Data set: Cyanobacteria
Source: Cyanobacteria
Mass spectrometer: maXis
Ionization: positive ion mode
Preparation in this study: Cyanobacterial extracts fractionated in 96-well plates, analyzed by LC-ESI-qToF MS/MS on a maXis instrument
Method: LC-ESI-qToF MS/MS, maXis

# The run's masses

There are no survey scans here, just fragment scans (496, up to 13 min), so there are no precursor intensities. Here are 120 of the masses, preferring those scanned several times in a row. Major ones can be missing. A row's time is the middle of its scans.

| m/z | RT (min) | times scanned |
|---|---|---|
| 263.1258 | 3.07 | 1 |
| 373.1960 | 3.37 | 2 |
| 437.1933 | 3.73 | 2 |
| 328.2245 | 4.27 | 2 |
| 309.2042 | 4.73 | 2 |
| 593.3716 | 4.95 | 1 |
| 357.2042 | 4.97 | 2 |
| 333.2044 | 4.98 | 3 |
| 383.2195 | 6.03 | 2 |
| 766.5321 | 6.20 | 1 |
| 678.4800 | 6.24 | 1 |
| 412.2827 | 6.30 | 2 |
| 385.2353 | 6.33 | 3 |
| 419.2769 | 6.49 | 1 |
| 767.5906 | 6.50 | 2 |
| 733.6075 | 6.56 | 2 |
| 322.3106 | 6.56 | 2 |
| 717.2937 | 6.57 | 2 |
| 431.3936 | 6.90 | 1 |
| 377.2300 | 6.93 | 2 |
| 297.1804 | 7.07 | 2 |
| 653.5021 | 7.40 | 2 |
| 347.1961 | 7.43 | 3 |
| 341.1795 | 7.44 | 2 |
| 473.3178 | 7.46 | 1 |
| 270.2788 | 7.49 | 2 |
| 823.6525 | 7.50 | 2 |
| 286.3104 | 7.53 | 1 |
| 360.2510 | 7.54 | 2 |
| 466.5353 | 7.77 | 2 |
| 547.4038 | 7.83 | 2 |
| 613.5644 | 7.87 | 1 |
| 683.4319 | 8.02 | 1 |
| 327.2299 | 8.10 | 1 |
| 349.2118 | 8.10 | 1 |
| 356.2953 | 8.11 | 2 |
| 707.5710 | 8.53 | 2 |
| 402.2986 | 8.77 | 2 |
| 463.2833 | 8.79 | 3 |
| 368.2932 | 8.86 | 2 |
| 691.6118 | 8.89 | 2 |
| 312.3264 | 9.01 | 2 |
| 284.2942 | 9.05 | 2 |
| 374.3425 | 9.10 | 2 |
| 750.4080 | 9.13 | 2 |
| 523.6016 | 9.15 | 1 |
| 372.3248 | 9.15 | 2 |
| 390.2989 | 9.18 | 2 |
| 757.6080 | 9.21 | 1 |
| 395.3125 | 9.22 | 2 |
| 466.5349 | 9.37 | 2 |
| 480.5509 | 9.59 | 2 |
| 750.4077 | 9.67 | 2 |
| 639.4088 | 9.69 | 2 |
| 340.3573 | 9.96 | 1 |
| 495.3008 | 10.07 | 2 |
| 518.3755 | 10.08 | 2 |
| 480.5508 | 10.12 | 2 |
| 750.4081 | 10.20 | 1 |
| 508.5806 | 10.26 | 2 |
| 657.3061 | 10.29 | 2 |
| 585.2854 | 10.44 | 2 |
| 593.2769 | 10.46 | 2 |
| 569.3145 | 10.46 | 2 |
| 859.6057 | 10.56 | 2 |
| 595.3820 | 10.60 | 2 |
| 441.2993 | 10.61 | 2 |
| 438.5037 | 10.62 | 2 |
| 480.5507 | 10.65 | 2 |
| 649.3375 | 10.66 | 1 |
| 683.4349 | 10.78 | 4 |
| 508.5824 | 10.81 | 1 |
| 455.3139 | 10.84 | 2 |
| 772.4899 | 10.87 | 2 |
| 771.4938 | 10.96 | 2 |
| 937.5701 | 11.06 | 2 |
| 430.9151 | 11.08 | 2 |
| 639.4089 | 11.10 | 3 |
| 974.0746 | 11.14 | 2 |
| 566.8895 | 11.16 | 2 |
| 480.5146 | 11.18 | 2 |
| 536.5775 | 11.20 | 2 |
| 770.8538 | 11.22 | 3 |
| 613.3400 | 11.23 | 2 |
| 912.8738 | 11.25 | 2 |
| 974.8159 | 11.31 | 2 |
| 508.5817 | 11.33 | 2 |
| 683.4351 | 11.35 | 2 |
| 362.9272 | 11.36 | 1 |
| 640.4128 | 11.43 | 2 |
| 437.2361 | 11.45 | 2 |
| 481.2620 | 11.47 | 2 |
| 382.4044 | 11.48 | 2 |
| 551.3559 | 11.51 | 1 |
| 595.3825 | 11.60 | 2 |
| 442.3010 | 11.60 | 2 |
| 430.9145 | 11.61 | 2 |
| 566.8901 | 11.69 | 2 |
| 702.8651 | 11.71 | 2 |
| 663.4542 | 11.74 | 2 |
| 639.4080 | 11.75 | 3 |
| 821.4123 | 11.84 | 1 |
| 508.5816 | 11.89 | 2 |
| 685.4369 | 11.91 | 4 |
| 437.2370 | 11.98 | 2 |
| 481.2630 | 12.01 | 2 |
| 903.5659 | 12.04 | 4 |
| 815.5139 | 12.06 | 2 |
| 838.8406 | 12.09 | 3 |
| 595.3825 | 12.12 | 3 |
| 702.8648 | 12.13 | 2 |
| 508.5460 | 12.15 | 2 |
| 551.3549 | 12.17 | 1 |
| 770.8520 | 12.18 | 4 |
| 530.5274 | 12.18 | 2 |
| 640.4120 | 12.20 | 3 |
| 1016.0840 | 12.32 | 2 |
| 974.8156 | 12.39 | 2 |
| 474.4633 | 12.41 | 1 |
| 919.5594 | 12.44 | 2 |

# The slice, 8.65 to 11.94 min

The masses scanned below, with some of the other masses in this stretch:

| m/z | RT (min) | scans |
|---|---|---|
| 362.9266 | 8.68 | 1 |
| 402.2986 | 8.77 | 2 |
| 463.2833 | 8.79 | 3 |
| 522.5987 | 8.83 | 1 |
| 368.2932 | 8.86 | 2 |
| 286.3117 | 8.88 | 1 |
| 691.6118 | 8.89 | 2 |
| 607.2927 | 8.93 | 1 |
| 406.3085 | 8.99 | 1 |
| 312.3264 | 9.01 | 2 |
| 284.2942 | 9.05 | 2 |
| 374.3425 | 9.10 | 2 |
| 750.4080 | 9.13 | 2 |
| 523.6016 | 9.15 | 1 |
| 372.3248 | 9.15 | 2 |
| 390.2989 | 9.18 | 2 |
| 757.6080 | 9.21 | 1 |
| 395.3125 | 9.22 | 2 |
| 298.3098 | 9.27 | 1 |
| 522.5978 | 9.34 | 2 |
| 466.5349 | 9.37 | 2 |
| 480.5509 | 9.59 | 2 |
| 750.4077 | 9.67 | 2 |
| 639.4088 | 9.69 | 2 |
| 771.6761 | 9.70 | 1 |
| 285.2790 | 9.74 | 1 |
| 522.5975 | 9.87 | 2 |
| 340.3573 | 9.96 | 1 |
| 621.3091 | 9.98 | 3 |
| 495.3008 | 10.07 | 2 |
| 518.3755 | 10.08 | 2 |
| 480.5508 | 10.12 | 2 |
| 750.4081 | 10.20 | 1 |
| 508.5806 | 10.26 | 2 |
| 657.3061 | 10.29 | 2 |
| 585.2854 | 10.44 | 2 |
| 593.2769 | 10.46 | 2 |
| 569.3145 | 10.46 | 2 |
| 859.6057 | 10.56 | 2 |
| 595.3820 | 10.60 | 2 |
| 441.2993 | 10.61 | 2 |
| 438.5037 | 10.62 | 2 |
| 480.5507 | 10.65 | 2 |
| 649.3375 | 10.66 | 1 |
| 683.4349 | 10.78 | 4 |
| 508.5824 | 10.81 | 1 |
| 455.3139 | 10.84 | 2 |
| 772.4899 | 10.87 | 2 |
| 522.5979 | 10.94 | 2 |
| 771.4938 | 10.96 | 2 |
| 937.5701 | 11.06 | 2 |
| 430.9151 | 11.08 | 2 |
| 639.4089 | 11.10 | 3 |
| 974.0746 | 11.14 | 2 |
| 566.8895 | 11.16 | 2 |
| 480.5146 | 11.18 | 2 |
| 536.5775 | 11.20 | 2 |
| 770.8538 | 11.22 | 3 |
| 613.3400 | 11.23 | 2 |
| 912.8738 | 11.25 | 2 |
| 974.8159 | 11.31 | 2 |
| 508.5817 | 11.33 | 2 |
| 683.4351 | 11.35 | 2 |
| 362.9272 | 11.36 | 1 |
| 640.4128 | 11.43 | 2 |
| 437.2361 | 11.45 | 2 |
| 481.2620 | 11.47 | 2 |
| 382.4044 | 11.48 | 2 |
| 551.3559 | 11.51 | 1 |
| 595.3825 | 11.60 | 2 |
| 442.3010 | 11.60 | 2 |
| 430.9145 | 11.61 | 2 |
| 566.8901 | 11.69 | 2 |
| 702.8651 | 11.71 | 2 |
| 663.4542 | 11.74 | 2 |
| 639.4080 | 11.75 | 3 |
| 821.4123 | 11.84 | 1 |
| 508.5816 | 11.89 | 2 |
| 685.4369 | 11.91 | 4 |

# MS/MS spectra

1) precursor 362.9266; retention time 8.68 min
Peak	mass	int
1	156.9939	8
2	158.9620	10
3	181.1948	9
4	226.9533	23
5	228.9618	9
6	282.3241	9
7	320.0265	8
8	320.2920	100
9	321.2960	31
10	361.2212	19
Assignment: Likely salt cluster ion. This scan alone may not settle the call.

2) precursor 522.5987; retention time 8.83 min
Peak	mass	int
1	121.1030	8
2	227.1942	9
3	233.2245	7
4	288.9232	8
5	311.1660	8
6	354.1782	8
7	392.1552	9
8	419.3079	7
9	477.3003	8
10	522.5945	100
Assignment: Best ion formula, uncertain: C36H76N+. This scan alone may not settle the call.

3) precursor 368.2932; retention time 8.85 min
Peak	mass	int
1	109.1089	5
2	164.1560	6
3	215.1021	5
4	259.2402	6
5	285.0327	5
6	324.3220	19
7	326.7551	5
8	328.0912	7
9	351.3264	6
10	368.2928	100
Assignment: Best ion formula, uncertain: C23H39NNaO+. This ion alone may not settle the call.

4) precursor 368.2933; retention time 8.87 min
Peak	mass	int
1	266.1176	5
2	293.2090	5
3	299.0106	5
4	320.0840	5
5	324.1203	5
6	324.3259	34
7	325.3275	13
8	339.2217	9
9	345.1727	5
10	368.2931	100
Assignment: Best ion formula, uncertain: C23H39NNaO+. This ion alone may not settle the call.

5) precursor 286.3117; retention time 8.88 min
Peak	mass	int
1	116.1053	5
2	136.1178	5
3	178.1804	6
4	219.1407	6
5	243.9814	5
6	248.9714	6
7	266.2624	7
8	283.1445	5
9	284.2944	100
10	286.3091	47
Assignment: Best ion formula, uncertain: C18H40NO+. This scan alone may not settle the call.

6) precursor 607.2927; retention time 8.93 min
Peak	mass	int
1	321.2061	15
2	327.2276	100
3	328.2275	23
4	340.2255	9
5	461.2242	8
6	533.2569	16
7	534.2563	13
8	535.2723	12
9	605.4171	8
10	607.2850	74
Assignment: Best ion formula, uncertain: C36H39N4O5+. This ion alone may not settle the call.

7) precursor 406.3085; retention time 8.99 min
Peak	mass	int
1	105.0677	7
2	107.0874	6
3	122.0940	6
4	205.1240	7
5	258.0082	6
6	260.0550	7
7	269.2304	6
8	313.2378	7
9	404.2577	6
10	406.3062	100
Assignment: A weak lead: FA 18:2 amide of phenylethylamine, C26H41NO, [M+Na]+.

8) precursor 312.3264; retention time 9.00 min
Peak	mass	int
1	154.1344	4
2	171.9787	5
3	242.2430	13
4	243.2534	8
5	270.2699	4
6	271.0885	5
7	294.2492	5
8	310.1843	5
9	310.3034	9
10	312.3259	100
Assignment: Best ion formula, uncertain: C20H42NO+.

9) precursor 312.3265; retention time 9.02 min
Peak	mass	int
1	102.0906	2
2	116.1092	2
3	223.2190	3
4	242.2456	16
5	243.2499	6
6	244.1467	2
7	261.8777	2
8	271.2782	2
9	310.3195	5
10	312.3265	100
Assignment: C20H42NO+; most likely C20H41NO as [M+H]+. No structure assigned.

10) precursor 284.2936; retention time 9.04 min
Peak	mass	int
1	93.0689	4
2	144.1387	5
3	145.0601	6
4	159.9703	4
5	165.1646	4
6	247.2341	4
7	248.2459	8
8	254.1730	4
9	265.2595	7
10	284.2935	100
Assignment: Best ion formula, uncertain: C18H38NO+. This scan alone may not settle the call.

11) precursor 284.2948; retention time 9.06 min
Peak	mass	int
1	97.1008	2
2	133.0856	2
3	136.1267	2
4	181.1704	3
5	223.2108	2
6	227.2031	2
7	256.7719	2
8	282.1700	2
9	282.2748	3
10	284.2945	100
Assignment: Best ion formula, uncertain: C18H38NO+.

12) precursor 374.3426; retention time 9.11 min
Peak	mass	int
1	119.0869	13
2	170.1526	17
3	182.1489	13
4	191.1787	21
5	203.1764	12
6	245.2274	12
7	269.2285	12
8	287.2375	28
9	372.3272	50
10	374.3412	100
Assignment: Best ion formula, uncertain: C25H44NO+.

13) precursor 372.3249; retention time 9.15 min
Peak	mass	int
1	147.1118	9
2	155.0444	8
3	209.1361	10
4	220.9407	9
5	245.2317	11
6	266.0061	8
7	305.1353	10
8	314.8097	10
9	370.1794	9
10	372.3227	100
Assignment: Best ion formula, uncertain: C25H42NO+. This scan alone may not settle the call.

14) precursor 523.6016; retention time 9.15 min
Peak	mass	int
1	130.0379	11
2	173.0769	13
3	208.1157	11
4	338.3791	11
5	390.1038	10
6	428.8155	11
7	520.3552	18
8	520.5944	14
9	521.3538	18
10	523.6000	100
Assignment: Best ion formula, uncertain: C36H76N+. What was isolated is the M+1 isotope of that ion.

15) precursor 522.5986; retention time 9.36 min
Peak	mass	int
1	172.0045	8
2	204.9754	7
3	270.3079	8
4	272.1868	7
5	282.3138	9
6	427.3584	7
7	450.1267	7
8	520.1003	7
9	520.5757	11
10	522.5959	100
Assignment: Best ion formula, uncertain: C36H76N+. This scan alone may not settle the call.

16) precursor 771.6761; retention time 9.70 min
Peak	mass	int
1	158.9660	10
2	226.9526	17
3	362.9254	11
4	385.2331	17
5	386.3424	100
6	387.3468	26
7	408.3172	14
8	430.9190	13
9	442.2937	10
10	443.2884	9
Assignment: Best ion formula, uncertain: C52H87N2O2+. This ion alone may not settle the call.
Peak assignments: 386.3424 = C26H44NO+

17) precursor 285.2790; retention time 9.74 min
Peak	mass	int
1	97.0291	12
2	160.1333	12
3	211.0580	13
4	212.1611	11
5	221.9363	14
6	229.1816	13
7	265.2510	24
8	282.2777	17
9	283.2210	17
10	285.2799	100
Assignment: Best ion formula, uncertain: C18H37O2+.

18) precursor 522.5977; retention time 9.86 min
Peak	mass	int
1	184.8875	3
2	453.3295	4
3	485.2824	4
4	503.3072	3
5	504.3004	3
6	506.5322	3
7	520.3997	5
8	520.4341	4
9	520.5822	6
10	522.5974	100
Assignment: Best ion formula, uncertain: C36H76N+.

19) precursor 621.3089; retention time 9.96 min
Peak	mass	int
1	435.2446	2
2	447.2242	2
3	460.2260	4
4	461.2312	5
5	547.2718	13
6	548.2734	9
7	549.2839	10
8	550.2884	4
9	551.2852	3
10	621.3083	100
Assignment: Best ion formula, uncertain: C37H41N4O5+.
Peak assignments: 435.2446 = C30H31N2O+; 447.2242 = C27H31N2O4+; 547.2718 = C34H35N4O3+; 548.2734 = C36H38NO4+; 549.2839 = C34H37N4O3+; 621.3083 = C37H41N4O5+ precursor

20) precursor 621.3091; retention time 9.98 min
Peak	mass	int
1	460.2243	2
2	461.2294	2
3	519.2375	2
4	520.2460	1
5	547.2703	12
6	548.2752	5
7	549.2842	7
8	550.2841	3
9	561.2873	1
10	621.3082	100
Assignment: Best ion formula, uncertain: C37H41N4O5+.
Peak assignments: 519.2375 = C32H31N4O3+; 520.2460 = C34H34NO4+; 547.2703 = C34H35N4O3+; 549.2842 = C34H37N4O3+; 561.2873 = C35H37N4O3+; 621.3082 = C37H41N4O5+ precursor

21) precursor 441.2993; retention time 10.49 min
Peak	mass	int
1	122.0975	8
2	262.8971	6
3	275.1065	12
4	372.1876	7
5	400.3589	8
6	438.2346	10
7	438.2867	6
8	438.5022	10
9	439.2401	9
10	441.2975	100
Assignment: Best ion formula, uncertain: C26H42NaO4+. This scan alone may not settle the call.

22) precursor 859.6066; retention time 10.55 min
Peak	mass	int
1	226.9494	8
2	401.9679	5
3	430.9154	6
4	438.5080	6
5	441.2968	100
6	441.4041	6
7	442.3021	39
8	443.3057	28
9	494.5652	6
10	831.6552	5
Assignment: Composition C52H84NaO8+; not identified further. This scan alone may not settle the call.

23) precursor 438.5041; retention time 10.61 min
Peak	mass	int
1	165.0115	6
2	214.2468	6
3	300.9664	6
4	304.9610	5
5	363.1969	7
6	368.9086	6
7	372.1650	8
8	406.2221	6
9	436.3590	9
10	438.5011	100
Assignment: Best ion formula, uncertain: C30H64N+. This scan alone may not settle the call.

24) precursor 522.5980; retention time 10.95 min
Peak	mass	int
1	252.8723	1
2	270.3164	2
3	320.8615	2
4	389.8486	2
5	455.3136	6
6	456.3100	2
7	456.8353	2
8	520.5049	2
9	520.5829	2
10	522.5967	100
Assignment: Best ion formula, uncertain: C36H76N+. This scan alone may not settle the call.

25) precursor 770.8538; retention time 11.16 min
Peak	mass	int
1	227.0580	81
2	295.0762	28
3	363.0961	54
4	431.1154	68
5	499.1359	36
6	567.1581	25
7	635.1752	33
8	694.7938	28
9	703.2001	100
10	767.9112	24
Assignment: Likely salt cluster ion. This scan alone may not settle the call.

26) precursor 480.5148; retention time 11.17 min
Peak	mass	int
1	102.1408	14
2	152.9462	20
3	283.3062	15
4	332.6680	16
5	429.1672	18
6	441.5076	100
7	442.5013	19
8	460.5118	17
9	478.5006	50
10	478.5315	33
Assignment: Best ion formula, uncertain: C32H66NO+. This scan alone may not settle the call.

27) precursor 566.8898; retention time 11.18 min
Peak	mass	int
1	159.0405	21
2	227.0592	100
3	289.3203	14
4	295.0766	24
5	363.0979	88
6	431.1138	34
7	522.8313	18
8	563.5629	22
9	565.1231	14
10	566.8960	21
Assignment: Likely salt cluster ion. This scan alone may not settle the call.

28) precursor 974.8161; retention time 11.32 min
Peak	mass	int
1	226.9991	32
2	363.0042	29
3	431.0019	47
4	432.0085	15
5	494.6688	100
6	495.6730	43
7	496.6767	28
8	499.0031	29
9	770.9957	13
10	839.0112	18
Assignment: Best ion formula, uncertain: C63H108NO6+. Some main peaks are unassigned, so the spectrum may be mixed.

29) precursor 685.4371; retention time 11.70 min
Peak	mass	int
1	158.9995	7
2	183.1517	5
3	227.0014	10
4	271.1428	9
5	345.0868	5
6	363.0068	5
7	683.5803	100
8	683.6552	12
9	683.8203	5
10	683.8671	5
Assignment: Best ion formula, uncertain: C42H63NaO4P+. This ion alone may not settle the call.

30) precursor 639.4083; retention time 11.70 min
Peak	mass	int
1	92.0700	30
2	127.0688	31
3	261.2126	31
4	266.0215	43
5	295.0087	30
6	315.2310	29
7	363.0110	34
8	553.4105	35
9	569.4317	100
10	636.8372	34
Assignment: Best ion formula, uncertain: C33H60NaO10+. This scan alone may not settle the call.

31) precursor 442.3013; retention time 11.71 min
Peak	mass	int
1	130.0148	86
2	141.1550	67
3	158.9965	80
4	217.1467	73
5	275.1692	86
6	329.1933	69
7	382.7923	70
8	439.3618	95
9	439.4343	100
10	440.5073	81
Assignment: Best ion formula, uncertain: C26H42NaO4+. What was isolated is the M+1 isotope of that ion.

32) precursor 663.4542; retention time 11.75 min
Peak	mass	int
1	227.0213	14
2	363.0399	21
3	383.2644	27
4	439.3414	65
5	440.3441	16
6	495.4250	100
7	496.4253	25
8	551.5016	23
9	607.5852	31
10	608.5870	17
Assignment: Best ion formula, uncertain: C42H64O4P+. This scan alone may not settle the call. Some main peaks are unassigned, so the spectrum may be mixed.

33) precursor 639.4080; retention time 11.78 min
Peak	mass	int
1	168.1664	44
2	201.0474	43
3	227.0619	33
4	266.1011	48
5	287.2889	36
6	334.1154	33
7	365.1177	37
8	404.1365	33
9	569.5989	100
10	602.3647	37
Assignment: Best ion formula, uncertain: C33H60NaO10+. This scan alone may not settle the call.

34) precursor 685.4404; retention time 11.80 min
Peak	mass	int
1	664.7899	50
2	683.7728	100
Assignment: Best ion formula, uncertain: C42H63NaO4P+. This ion alone may not settle the call.

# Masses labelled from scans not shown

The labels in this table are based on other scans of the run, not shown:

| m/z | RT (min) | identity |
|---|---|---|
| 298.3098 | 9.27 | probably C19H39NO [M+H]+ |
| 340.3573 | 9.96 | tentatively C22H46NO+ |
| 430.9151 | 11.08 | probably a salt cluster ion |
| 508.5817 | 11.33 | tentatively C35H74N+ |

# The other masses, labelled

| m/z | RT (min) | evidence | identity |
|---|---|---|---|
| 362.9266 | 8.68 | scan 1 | probably a salt cluster ion |
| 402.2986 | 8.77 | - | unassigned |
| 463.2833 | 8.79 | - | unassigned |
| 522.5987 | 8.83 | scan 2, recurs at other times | tentatively C36H76N+ (perhaps background, or a peak's tail) |
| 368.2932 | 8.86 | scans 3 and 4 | tentatively C23H39NNaO+ |
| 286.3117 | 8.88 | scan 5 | tentatively C18H40NO+ |
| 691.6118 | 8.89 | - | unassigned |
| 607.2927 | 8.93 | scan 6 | tentatively C36H39N4O5+ |
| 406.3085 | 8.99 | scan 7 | tentatively FA 18:2 amide of phenylethylamine, C26H41NO [M+Na]+ |
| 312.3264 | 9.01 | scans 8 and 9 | probably C20H41NO [M+H]+ |
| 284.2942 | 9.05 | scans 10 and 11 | tentatively C18H38NO+ |
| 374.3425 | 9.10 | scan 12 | tentatively C25H44NO+ |
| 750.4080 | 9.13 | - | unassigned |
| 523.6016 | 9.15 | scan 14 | perhaps an isotope peak of C36H76N+ |
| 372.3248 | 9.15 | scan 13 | tentatively C25H42NO+ |
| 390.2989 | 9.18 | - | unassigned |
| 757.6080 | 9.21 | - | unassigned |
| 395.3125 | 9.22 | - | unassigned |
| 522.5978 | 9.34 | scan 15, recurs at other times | tentatively C36H76N+ (perhaps background, or a peak's tail) |
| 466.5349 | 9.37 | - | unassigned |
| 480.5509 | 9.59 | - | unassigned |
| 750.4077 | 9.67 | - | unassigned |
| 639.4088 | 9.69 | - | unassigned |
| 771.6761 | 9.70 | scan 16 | tentatively C52H87N2O2+ |
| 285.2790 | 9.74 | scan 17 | tentatively C18H37O2+ |
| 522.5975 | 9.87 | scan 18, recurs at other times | tentatively C36H76N+ (perhaps background, or a peak's tail) |
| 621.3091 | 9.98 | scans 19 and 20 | tentatively C37H41N4O5+ |
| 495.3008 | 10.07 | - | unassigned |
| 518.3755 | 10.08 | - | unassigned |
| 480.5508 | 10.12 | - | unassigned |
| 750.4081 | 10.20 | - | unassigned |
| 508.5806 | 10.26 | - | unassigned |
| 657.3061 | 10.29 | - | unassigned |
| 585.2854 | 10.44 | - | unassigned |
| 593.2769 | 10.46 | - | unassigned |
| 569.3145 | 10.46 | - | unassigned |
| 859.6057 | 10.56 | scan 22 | probably C52H84NaO8+ |
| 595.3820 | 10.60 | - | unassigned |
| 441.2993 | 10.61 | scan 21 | tentatively C26H42NaO4+ |
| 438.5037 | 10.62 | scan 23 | tentatively C30H64N+ |
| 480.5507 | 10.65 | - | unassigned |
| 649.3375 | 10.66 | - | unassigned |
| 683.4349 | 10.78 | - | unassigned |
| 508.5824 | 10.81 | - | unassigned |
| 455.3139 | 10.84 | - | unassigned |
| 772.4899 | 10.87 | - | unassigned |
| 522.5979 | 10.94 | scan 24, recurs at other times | tentatively C36H76N+ (perhaps background, or a peak's tail) |
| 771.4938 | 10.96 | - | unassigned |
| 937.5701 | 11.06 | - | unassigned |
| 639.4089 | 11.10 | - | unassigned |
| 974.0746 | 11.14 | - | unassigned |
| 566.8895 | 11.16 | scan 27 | probably a salt cluster ion |
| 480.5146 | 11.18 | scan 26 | tentatively C32H66NO+ |
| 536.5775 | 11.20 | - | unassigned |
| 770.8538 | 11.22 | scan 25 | probably a salt cluster ion |
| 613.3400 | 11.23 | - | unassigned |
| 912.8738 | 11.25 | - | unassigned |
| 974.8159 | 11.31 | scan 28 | tentatively C63H108NO6+ (the spectrum may be mixed) |
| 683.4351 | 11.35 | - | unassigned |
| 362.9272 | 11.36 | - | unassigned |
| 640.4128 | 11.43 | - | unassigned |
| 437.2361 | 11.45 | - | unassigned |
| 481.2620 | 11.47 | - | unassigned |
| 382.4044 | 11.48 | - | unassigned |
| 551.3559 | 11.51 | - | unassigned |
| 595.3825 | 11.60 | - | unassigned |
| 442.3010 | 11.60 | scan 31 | perhaps an isotope peak of C26H42NaO4+ |
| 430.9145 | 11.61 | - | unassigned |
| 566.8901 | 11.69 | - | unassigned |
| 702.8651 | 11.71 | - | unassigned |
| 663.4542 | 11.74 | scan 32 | tentatively C42H64O4P+ (the spectrum may be mixed) |
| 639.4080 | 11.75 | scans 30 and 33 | tentatively C33H60NaO10+ |
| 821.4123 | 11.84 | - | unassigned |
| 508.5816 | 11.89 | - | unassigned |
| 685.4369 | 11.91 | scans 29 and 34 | tentatively C42H63NaO4P+ |